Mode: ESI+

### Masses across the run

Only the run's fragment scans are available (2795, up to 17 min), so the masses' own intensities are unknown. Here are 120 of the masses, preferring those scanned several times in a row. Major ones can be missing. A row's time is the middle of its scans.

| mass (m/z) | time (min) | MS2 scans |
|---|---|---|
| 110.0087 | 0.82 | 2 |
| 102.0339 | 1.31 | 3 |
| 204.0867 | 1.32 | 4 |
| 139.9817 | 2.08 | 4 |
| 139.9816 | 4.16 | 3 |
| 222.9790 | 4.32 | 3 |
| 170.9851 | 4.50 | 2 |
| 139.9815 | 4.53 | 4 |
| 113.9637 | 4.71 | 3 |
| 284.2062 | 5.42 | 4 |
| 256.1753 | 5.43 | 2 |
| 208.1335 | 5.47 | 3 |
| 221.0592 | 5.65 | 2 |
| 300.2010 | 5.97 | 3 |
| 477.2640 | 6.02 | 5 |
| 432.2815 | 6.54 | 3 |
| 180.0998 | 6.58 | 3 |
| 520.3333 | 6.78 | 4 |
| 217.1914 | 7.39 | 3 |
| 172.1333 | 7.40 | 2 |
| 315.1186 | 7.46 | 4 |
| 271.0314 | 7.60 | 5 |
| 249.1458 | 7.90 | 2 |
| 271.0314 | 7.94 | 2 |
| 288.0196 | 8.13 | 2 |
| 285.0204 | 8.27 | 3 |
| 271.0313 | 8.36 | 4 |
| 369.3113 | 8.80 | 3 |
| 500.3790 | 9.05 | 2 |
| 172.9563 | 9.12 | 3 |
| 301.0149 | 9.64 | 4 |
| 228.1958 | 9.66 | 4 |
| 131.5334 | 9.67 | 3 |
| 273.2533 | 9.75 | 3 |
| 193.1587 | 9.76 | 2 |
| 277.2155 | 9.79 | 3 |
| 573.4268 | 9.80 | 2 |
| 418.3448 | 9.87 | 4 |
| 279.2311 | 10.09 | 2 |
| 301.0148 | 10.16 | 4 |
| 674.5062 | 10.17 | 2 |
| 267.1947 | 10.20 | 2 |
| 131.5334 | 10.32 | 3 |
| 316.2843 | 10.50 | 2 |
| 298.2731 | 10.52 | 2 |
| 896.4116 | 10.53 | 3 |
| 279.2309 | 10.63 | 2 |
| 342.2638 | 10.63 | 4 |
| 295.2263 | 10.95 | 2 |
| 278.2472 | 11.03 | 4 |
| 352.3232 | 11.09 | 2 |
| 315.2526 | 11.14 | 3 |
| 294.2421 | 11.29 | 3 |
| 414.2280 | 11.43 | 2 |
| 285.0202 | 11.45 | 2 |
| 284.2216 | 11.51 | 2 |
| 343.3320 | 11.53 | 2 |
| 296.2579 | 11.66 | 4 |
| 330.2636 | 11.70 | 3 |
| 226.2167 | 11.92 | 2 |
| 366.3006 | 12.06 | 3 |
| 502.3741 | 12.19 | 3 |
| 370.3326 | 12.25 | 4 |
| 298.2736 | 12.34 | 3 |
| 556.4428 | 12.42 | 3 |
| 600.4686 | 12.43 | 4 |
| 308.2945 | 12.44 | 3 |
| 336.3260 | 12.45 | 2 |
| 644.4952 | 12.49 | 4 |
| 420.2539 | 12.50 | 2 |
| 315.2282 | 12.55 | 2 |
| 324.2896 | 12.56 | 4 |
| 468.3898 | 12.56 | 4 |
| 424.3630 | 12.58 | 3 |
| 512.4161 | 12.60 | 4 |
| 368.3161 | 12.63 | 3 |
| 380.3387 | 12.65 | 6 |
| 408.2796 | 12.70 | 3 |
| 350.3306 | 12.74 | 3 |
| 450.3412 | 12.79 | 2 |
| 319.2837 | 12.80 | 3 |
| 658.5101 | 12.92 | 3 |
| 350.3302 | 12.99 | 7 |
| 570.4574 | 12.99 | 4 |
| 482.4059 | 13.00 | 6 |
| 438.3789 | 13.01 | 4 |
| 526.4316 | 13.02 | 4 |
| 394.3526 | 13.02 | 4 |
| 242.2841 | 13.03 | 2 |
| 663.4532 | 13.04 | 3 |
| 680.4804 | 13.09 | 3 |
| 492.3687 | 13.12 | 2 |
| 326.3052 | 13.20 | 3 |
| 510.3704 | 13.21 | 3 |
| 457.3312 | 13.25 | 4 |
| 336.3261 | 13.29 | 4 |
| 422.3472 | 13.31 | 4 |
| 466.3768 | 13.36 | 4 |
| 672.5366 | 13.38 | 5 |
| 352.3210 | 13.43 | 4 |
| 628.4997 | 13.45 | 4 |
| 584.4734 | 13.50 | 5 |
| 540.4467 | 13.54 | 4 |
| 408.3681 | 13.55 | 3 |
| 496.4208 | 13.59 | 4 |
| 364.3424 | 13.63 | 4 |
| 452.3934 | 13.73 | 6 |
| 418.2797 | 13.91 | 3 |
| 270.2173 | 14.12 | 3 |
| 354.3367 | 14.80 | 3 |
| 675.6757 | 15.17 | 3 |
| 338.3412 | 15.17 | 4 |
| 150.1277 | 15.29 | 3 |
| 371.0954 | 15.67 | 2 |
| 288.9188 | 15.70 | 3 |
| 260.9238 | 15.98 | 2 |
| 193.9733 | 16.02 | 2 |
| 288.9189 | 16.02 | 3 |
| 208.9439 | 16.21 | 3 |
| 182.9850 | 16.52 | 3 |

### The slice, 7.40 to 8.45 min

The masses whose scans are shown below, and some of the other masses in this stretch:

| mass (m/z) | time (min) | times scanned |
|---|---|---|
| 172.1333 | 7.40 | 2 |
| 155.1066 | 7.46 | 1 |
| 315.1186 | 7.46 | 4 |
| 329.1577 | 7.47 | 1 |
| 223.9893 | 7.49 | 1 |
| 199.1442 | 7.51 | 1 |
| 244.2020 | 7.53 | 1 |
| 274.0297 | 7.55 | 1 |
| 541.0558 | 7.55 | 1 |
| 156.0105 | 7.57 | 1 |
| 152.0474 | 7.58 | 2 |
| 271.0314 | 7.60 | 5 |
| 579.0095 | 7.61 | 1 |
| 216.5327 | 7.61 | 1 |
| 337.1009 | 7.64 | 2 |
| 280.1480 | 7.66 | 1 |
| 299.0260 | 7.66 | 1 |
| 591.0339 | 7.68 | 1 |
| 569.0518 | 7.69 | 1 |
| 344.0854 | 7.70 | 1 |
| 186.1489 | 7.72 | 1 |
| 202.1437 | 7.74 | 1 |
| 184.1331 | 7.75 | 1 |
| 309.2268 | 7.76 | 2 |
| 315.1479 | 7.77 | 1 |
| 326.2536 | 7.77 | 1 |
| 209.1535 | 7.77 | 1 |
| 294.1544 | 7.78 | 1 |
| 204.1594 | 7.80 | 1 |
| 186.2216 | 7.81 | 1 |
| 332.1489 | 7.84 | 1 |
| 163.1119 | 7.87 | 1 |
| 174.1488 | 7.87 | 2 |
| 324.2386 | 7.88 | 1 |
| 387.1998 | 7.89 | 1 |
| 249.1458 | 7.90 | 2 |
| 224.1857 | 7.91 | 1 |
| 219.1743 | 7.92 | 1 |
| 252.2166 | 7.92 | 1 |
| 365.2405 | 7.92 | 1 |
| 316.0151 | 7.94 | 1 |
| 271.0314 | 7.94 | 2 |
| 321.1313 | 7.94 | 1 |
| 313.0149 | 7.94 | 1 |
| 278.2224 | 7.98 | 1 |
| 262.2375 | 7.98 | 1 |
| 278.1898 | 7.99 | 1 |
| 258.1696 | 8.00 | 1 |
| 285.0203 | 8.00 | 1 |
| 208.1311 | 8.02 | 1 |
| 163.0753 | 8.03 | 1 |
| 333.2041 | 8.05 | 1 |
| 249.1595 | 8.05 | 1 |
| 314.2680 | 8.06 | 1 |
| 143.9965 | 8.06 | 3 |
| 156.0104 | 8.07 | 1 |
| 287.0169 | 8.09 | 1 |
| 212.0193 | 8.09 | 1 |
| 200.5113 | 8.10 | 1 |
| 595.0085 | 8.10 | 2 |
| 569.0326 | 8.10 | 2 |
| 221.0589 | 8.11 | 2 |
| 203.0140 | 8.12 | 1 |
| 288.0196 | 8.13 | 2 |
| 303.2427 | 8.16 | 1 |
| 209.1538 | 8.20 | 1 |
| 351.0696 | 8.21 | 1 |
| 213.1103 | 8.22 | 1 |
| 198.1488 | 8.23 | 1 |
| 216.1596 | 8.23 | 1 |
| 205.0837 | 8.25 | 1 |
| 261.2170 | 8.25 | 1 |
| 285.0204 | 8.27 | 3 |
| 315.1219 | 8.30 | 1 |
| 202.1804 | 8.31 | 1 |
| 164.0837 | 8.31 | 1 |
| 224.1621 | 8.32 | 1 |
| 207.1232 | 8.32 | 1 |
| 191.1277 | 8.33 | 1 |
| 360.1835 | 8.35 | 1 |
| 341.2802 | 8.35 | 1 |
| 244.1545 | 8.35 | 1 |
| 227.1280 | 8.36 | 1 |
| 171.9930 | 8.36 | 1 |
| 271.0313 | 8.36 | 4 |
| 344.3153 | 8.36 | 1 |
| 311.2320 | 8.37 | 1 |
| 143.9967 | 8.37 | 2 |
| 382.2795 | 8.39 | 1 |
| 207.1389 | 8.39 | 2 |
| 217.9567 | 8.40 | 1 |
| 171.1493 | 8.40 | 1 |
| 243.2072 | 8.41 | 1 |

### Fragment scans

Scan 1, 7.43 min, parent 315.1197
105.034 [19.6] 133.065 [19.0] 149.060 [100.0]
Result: Candidate ion formulas, none certain: C14H23N2O2S2+, score 0.33; C16H20NaO5+, score 0.09.

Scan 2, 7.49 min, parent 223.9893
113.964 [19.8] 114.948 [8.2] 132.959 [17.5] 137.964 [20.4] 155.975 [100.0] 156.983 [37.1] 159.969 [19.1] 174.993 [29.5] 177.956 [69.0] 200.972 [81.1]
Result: Reads as inorganic or metal-containing ion. Estimated probability 0.80.

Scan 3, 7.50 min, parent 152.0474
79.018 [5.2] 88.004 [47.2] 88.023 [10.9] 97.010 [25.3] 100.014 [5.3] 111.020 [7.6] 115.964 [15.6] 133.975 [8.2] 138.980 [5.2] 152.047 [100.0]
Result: By mass alone: 79.018 C5H3O+.

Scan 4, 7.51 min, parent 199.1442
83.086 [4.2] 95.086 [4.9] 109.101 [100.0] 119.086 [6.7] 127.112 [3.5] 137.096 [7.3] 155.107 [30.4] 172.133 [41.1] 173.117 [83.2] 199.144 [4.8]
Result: Ion formula C10H19N2O2+; adduct and structure open. Estimated probability 0.97.
Peak assignments: 83.086 = C6H11+ | 95.086 = C7H11+ | 109.101 = C8H13+ loss of C2H6N2O2 | 119.086 = C9H11+ | 137.096 = C9H13O+ loss of CH6N2O | 155.107 = C9H15O2+ loss of CH4N2 | 172.133 = C9H18NO2+ loss of HCN | 199.144 = C10H19N2O2+ precursor

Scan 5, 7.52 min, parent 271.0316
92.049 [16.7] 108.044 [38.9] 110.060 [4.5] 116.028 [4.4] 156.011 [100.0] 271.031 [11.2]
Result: Level 2: sulfamethizole | C9H10N4O2S2 | [M+H]+ | Cc1nnc(NS(=O)(=O)c2ccc(N)cc2)s1. (Benzenoids / Benzene and substituted derivatives).
Peak assignments: 92.049 = C6H6N+ | 108.044 = C6H6NO+ | 110.060 = C6H8NO+ | 116.028 = C3H6N3S+ | 156.011 = C6H6NO2S+ | 271.031 = C9H11N4O2S2+ precursor

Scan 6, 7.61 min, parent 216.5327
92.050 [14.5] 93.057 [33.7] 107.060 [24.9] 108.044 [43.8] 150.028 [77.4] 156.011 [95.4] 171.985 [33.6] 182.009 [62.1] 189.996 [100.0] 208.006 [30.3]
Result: Unassigned.

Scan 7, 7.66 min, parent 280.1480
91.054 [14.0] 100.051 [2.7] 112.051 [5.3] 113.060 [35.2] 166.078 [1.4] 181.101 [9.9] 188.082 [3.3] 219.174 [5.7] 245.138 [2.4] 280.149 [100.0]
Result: By mass alone: 100.051 C3H6N3O+, 91.054 C7H7+. Possible markers: 91.054 (benzyl or tropylium).

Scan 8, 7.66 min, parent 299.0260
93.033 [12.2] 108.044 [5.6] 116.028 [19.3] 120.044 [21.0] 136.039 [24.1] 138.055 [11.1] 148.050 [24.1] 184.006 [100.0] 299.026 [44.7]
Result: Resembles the [M+H]+ spectrum of sulfamethizole (Cc1nnc(NS(=O)(=O)c2ccc(N)cc2)s1, m/z 271.0318); the precursor differs by +CO. Formula C10H10N4O3S2, [M+H]+. The scaffold is a hypothesis.
Peak assignments: 93.033 = C6H5O+ | 108.044 = C6H6NO+ | 116.028 = C3H6N3S+ | 120.044 = C7H6NO+ | 136.039 = C7H6NO2+ | 138.055 = C7H8NO2+ | 148.050 = C7H6N3O+ | 184.006 = C7H6NO3S+ | 299.026 = C10H11N4O3S2+ precursor

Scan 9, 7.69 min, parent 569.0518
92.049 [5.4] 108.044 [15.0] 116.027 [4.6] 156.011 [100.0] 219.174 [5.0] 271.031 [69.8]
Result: By mass alone: 108.044 C6H6NO+, 92.049 C6H6N+.

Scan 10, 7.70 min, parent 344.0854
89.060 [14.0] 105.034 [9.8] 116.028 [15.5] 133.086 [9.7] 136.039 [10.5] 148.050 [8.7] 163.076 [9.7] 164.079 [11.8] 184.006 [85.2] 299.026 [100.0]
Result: Candidate ion formulas, none certain: C14H13F3N3O4+, score 0.36. By mass alone: 133.086 C6H13O3+, 89.060 C4H9O2+.

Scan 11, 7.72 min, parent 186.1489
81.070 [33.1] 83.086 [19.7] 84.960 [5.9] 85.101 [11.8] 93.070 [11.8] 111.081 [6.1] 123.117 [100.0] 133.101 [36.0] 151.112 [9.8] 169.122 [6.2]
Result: Ion formula C10H20NO2+; adduct and structure open. Estimated probability 0.99.
Peak assignments: 81.070 = C6H9+ | 83.086 = C6H11+ | 85.101 = C6H13+ | 93.070 = C7H9+ | 111.081 = C7H11O+ loss of C3H9NO | 123.117 = C9H15+ loss of CH5NO2 | 133.101 = C10H13+ loss of 2 H2O + NH3 | 151.112 = C10H15O+ loss of H2O + NH3 | 169.122 = C10H17O2+ loss of NH3

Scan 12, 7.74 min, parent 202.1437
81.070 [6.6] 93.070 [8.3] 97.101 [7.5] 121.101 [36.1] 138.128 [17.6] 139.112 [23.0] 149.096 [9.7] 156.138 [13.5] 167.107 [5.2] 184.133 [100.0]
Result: Tentatively 10-amino-10-oxodecanoic acid, NC(=O)CCCCCCCCC(=O)O (C10H19NO3, [M+H]+). Estimated probability 0.62. Class: Fatty Acyls.
Candidates for C10H19NO3 [M+H]+, with the chance of each: 10-amino-10-oxodecanoic acid, NC(=O)CCCCCCCCC(=O)O (0.62) | 8-amino-3,6-dimethyl-8-oxooctanoic acid, CC(CCC(C)CC(=O)O)CC(N)=O (0.08) | none of these (0.30)
Peak assignments: 81.070 = C6H9+ | 93.070 = C7H9+ | 97.101 = C7H13+ | 121.101 = C9H13+ | 138.128 = C9H16N+ loss of CH2O2 + H2O | 139.112 = C9H15O+ loss of CH5NO2 | 149.096 = C10H13O+ loss of 2 H2O + NH3 | 156.138 = C9H18NO+ loss of CH2O2 | 167.107 = C10H15O2+ loss of H2O + NH3 | 184.133 = C10H18NO2+ loss of H2O

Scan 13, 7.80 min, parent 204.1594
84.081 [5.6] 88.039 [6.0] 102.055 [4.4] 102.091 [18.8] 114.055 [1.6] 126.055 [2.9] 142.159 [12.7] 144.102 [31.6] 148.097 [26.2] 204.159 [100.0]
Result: Ion C10H22NO3+, likely [M+H]+ of C10H21NO3; structure open. Estimated probability 0.78. Class: Carboxylic acids and derivatives.
Candidates for C10H21NO3 [M+H]+, with the chance of each: CCCC[N+]([O-])(CCCC)CC(=O)O (in silico) (0.19) | none of these (0.81)
Peak assignments: 84.081 = C5H10N+ | 88.039 = C3H6NO2+ | 102.055 = C4H8NO2+ | 102.091 = C5H12NO+ | 142.159 = C9H20N+ loss of CH2O3 | 144.102 = C7H14NO2+ loss of C3H8O | 148.097 = C6H14NO3+ loss of C4H8 | 204.159 = C10H22NO3+ precursor

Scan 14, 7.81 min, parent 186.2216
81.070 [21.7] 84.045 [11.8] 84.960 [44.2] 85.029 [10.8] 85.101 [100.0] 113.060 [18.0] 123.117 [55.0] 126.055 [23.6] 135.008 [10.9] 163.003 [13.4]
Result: Ion formula C12H28N+; adduct and structure open. Much of the strong signal is not assigned to this ion.

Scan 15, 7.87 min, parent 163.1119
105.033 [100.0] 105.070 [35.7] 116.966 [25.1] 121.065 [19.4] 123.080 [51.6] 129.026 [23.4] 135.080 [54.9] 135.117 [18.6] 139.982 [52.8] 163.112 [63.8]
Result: Ion C11H15O+, likely [M+H]+ of C11H14O; structure open. Estimated probability 0.80.
Candidates for C11H14O [M+H]+, with the chance of each: CC1=CC2=CC(=O)CCC2CC1 (0.47) | 2-[(1R)-cyclohepta-2,5-dien-1-yl]-3-ethenyloxirane, C=CC1OC1C1C=CCC=CC1 (0.13) | 3-Methyl-2-(penta-2,4-dienyl)cyclopent-2-enone, C=CC=CCC1=C(C)CCC1=O (0.05) | none of these (0.35)
Peak assignments: 105.033 = C7H5O+ loss of C4H10 | 105.070 = C8H9+ loss of C3H6O | 121.065 = C8H9O+ loss of C3H6 | 123.080 = C8H11O+ loss of C3H4 | 135.080 = C9H11O+ loss of C2H4 | 135.117 = C10H15+ loss of CO | 163.112 = C11H15O+ precursor

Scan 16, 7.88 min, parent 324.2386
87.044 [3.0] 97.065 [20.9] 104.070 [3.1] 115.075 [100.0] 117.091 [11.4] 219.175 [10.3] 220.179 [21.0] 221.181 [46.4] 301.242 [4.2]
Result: Ion C15H34NO6+, likely [M+NH4]+ of C15H30O6; structure open. Estimated probability 0.79.
Peak assignments: 97.065 = C6H9O+ | 115.075 = C6H11O2+ | 117.091 = C6H13O2+

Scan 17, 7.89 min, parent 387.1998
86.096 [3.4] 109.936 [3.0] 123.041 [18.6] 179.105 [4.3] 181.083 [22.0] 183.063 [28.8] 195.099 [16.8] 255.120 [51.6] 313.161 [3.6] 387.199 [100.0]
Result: Ion C17H32NaO8+, likely [M+Na]+ of C17H32O8; structure open. Estimated probability 0.82.
Peak assignments: 123.041 = C5H8NaO2+ | 179.105 = C9H16NaO2+ | 181.083 = C8H14NaO3+ | 183.063 = C7H12NaO4+ | 195.099 = C9H16NaO3+ | 255.120 = C11H20NaO5+ | 313.161 = C14H26NaO6+ loss of C3H6O2 | 387.199 = C17H32NaO8+ precursor

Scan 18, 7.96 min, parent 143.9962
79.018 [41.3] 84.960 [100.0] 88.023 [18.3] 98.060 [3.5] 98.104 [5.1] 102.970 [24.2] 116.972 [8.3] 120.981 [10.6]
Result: Reads as calcium adduct ion (CaC3H6NO3+). Estimated probability 0.58.

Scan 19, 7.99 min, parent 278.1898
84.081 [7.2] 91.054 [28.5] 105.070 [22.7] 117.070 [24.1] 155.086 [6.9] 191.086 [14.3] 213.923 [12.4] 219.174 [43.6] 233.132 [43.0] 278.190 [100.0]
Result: Best ion formula, uncertain: C20H24N+. Estimated probability 0.86. Class: Dibenzocycloheptenes.
Peak assignments: 84.081 = C5H10N+ | 91.054 = C7H7+ | 105.070 = C8H9+ | 117.070 = C9H9+ | 155.086 = C12H11+ | 191.086 = C15H11+ loss of C5H13N | 233.132 = C18H17+ loss of C2H7N | 278.190 = C20H24N+ precursor

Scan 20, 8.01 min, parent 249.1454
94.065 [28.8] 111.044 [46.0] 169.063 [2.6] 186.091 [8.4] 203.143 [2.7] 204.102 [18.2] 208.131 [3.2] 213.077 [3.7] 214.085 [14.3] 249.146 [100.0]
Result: Ion formula C13H22NaO3+; adduct and structure open. This ion alone may not settle the call.

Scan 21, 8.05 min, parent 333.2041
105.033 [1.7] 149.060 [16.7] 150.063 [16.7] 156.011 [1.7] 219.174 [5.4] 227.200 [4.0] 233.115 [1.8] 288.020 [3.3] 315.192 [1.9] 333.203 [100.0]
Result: Best ion formula, uncertain: C18H30NaO4+. Estimated probability 0.66.
Peak assignments: 105.033 = C7H5O+ | 149.060 = C9H9O2+ | 219.174 = C15H23O+ | 227.200 = C14H27O2+ | 233.115 = C12H18NaO3+ | 315.192 = C18H28NaO3+ loss of H2O | 333.203 = C18H30NaO4+ precursor

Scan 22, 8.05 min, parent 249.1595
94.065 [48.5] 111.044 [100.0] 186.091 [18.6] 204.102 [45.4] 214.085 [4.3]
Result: Best ion formula, uncertain: C14H21N2O2+. Estimated probability 0.68.
Peak assignments: 94.065 = C6H8N+ | 111.044 = C6H7O2+ | 186.091 = C12H12NO+ | 204.102 = C12H14NO2+ loss of C2H7N

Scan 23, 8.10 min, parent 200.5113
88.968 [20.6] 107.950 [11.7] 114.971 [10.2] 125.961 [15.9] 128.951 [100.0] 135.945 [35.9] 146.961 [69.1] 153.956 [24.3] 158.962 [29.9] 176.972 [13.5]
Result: Reads as inorganic or metal-containing ion. Estimated probability 0.80.

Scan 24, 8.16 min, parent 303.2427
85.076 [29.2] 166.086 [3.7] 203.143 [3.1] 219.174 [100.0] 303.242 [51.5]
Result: Ion C19H31N2O+, likely [M+H]+ of C19H30N2O; structure open. Estimated probability 0.84. Class: Benzene and substituted derivatives.
Peak assignments: 85.076 = C4H9N2+ | 219.174 = C15H23O+ loss of C4H8N2 | 303.242 = C19H31N2O+ precursor

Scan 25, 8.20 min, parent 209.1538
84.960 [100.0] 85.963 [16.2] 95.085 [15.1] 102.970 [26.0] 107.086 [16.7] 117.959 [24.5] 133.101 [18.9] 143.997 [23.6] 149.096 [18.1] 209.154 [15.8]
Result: Best ion formula, uncertain: C13H21O2+. Much of the strong signal is not assigned to this ion.

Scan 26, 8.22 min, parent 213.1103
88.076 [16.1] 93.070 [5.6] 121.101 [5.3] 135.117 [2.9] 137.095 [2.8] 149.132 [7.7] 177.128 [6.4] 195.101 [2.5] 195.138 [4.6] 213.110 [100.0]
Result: Precursor loses H2O to 195.101. By mass alone: 135.117 C10H15+, 121.101 C9H13+, 93.070 C7H9+, 88.076 C4H10NO+.

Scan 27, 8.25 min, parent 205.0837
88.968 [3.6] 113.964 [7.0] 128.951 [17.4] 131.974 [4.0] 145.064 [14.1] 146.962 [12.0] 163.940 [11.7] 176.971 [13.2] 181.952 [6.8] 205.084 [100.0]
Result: Ion formula C10H14NaO3+; adduct and structure open. This ion alone may not settle the call.

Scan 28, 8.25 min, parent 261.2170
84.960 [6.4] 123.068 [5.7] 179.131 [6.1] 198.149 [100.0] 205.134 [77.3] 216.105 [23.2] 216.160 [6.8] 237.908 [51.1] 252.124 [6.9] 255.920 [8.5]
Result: Ion formula C13H29N2O3+; adduct and structure open. A better scan would help confirm this.

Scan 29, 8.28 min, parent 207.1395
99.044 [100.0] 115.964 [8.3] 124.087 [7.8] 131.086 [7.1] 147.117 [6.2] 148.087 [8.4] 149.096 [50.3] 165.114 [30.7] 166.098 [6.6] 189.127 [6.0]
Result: By mass alone: 149.096 C10H13O+, 147.117 C11H15+, 131.086 C10H11+.

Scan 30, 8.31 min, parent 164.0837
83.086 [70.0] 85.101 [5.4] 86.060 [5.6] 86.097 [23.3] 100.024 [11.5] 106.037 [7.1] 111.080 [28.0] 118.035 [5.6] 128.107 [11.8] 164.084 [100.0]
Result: Best ion formula, uncertain: C7H15ClNO+. Estimated probability 0.59.
Candidates for C7H14ClNO [M+H]+, with the chance of each: 7-chloroheptanamide, NC(=O)CCCCCCCl (0.23) | none of these (0.77)
Peak assignments: 83.086 = C6H11+ loss of CH4ClNO | 85.101 = C6H13+ loss of CH2ClNO | 86.060 = C4H8NO+ loss of C3H7Cl | 86.097 = C5H12N+ loss of C2H3ClO | 128.107 = C7H14NO+ loss of HCl | 164.084 = C7H15ClNO+ precursor

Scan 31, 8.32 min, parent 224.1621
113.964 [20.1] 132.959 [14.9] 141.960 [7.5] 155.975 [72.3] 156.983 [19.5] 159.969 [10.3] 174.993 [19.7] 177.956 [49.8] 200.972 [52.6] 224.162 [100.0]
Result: Ion formula C11H23NNaO2+; adduct and structure open. This ion alone may not settle the call. Much of the strong signal is not assigned to this ion.

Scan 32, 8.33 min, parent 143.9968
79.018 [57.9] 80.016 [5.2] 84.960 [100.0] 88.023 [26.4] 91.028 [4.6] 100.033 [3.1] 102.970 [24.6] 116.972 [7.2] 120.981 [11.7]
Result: Reads as calcium adduct ion (CaC3H6NO3+). Estimated probability 0.58.

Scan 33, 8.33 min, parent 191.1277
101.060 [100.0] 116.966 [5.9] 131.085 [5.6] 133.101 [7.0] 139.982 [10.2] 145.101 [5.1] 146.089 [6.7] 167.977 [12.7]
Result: Ion C9H19O4+, likely [M+H]+ of C9H18O4; structure open. Estimated probability 0.84.
Candidates for C9H18O4 [M+H]+, with the chance of each: 1-(1-methoxypropan-2-yloxy)propan-2-yl acetate, COCC(C)OCC(C)OC(C)=O (0.11) | none of these (0.89)
Peak assignments: 101.060 = C5H9O2+ loss of C4H10O2

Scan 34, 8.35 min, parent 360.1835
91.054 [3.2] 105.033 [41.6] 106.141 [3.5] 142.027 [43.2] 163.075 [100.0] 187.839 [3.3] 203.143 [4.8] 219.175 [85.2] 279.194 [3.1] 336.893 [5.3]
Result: Candidate ion formulas, none certain: C17H30NO5S+, score 0.66. The first would be C17H29NO5S as [M+H]+. Assuming C17H30NO5S+: fragments: 219.175 C15H23O+, 203.143 C14H19O+, 163.075 C10H11O2+, 105.033 C7H5O+.

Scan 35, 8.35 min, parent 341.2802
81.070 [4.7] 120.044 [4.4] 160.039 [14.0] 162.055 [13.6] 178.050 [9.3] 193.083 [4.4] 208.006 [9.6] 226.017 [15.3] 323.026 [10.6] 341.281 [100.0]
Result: By mass alone: 81.070 C6H9+.

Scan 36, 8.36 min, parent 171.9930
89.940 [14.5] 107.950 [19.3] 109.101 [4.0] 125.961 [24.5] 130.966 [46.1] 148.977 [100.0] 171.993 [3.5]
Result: Reads as inorganic or metal-containing ion. Estimated probability 0.80.

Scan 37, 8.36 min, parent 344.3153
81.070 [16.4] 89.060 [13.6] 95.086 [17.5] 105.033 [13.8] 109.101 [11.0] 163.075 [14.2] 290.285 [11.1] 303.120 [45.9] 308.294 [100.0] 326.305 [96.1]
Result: Ion C20H42NO3+, likely [M+H]+ of C20H41NO3; structure open. Estimated probability 0.84.
Candidates for C20H41NO3 [M+H]+, with the chance of each: CCCCCCCCCCCCCCCCCNC(CO)C(=O)O (0.05) | 9-(2-aminoethyl)-10-hydroxyoctadecanoic acid, CCCCCCCCC(O)C(CCN)CCCCCCCC(=O)O (0.04) | none of these (0.91)
Peak assignments: 81.070 = C6H9+ | 95.086 = C7H11+ | 109.101 = C8H13+ | 290.285 = C20H36N+ loss of 3 H2O | 308.294 = C20H38NO+ loss of 2 H2O | 326.305 = C20H40NO2+ loss of H2O

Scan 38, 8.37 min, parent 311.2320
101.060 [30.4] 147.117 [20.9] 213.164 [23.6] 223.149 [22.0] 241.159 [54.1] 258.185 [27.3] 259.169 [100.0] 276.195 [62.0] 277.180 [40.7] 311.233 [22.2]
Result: Candidate ion formulas, none certain: C17H31N2O3+, score 0.35. Precursor loses H2O + NH3 to 276.195. By mass alone: 147.117 C11H15+, 101.060 C5H9O2+.

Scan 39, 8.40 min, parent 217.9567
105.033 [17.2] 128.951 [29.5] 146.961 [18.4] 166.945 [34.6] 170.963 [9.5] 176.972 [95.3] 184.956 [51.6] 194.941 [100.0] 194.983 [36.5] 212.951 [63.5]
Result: No annotation.

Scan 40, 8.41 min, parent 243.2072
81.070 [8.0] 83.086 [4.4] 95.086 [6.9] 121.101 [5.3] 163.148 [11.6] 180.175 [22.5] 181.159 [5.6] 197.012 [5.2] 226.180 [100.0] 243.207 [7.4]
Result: Ion C13H27N2O2+, likely [M+H]+ of C13H26N2O2; structure open. Estimated probability 0.90. Class: Fatty Acyls.
Candidates for C13H26N2O2 [M+H]+, with the chance of each: tridecanediamide, NC(=O)CCCCCCCCCCCC(N)=O (0.39) | none of these (0.61)
Peak assignments: 81.070 = C6H9+ | 83.086 = C6H11+ | 95.086 = C7H11+ | 121.101 = C9H13+ | 163.148 = C12H19+ | 180.175 = C12H22N+ loss of CH5NO2 | 181.159 = C12H21O+ loss of CH6N2O | 226.180 = C13H24NO2+ loss of NH3 | 243.207 = C13H27N2O2+ precursor

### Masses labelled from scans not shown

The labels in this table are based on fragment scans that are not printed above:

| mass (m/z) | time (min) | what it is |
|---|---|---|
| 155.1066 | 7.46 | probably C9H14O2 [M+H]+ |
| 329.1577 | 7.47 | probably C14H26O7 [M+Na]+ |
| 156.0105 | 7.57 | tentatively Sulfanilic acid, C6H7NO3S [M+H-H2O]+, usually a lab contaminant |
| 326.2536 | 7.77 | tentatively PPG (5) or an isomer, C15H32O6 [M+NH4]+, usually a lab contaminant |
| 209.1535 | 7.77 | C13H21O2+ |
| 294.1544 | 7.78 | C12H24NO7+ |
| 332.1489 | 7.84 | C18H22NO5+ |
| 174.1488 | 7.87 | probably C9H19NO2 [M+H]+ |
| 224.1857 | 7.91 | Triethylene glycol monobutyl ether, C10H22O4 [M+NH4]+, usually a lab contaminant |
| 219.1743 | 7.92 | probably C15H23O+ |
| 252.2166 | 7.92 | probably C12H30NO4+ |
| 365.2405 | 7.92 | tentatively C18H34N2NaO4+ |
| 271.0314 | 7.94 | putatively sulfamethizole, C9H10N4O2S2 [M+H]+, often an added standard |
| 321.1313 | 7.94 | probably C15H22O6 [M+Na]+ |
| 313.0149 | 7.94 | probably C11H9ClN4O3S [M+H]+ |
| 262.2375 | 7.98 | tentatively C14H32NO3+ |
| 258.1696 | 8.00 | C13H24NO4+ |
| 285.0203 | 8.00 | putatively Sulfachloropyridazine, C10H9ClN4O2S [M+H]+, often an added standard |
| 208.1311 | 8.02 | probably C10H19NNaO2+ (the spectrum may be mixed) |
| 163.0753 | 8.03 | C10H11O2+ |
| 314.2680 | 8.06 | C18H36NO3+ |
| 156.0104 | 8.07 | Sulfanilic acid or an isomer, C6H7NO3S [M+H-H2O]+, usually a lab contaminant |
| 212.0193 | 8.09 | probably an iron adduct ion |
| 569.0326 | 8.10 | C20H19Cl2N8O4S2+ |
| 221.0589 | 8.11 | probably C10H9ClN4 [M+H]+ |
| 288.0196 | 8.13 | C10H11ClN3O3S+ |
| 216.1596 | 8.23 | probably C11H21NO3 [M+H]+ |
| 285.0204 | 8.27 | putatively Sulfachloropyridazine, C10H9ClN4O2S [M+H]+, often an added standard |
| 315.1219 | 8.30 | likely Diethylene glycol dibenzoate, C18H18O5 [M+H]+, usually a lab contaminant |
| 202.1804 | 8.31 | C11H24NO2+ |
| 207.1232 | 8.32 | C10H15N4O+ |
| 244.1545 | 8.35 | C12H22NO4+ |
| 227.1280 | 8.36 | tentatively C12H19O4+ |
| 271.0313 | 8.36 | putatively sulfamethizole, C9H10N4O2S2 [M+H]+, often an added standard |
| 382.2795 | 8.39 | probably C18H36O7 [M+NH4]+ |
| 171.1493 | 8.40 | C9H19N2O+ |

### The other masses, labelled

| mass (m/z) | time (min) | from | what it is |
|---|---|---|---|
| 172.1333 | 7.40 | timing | probably [M+NH4]+ of the molecule that gives 155.1066 (C9H14O2) |
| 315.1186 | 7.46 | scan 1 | unknown |
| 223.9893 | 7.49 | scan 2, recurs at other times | probably an inorganic or metal-containing ion (perhaps background, or a peak's tail) |
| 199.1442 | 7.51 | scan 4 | C10H19N2O2+ |
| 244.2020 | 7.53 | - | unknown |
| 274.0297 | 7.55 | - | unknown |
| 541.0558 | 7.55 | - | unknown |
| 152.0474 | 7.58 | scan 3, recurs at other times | unknown (perhaps background, or a peak's tail) |
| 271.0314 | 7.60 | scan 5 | putatively sulfamethizole, C9H10N4O2S2 [M+H]+, often an added standard |
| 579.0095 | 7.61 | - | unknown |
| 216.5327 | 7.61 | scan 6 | unknown |
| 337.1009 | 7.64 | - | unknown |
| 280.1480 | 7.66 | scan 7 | unknown |
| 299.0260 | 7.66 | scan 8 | probably C10H10N4O3S2 [M+H]+ |
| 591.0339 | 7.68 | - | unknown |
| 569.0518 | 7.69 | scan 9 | unknown |
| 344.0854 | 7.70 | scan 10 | unknown |
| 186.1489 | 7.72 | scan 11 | C10H20NO2+ |
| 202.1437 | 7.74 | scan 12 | tentatively 10-amino-10-oxodecanoic acid, C10H19NO3 [M+H]+ |
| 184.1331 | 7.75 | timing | probably [M+H-H2O]+ of the molecule that gives 202.1437 (tentatively 10-amino-10-oxodecanoic acid) |
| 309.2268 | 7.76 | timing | probably [M+H]+ of the molecule that gives 326.2536 (tentatively PPG (5) or an isomer), usually a lab contaminant |
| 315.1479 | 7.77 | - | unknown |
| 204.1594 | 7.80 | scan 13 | probably C10H21NO3 [M+H]+ |
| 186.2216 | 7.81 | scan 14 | probably C12H28N+ (the spectrum may be mixed) |
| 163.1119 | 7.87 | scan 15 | probably C11H14O [M+H]+ |
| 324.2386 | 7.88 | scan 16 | probably C15H30O6 [M+NH4]+ |
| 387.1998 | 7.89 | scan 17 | probably C17H32O8 [M+Na]+ |
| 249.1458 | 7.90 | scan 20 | probably C13H22NaO3+ |
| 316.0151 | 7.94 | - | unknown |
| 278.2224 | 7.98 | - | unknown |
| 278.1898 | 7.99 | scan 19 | tentatively C20H24N+ |
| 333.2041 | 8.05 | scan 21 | tentatively C18H30NaO4+ |
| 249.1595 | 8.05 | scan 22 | tentatively C14H21N2O2+ |
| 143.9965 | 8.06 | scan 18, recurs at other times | probably a calcium adduct ion (perhaps background, or a peak's tail) |
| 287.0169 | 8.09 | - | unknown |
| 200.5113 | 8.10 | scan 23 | probably an inorganic or metal-containing ion |
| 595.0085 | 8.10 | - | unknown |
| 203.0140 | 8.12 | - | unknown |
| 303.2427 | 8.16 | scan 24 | probably C19H30N2O [M+H]+ |
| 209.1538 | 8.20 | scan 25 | tentatively C13H21O2+ (the spectrum may be mixed) |
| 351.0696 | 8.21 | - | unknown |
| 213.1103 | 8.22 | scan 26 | unknown |
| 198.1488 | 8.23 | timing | probably [M+H-H2O]+ of the molecule that gives 216.1596 (C11H21NO3) |
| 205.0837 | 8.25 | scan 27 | probably C10H14NaO3+ |
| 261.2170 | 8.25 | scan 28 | probably C13H29N2O3+ |
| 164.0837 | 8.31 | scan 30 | tentatively C7H15ClNO+ |
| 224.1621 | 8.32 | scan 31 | probably C11H23NNaO2+ (the spectrum may be mixed) |
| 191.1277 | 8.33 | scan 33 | probably C9H18O4 [M+H]+ |
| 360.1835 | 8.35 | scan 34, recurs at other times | unknown (perhaps background, or a peak's tail) |
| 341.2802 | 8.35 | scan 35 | unknown |
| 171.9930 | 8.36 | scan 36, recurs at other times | probably an inorganic or metal-containing ion (perhaps background, or a peak's tail) |
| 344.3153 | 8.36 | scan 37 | probably C20H41NO3 [M+H]+ |
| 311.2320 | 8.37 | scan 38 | unknown |
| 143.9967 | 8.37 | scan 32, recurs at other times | probably a calcium adduct ion (perhaps background, or a peak's tail) |
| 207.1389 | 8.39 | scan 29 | unknown |
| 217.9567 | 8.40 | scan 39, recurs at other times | unknown (perhaps background, or a peak's tail) |
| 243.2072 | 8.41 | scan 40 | probably C13H26N2O2 [M+H]+ |

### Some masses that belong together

- At 7.46 min, 2 masses probably come from one molecule, C9H14O2: 155.1066 [M+H]+ and 172.1333 [M+NH4]+.
- At 7.74 min, 2 masses probably come from one molecule, tentatively 10-amino-10-oxodecanoic acid (C10H19NO3): 202.1437 [M+H]+ and 184.1331 [M+H-H2O]+.
- At 7.77 min, 2 masses probably come from one molecule, tentatively PPG (5) or an isomer (C15H32O6), usually a lab contaminant: 326.2536 [M+NH4]+ and 309.2268 [M+H]+.
- At 8.23 min, 2 masses probably come from one molecule, C11H21NO3: 216.1596 [M+H]+ and 198.1488 [M+H-H2O]+.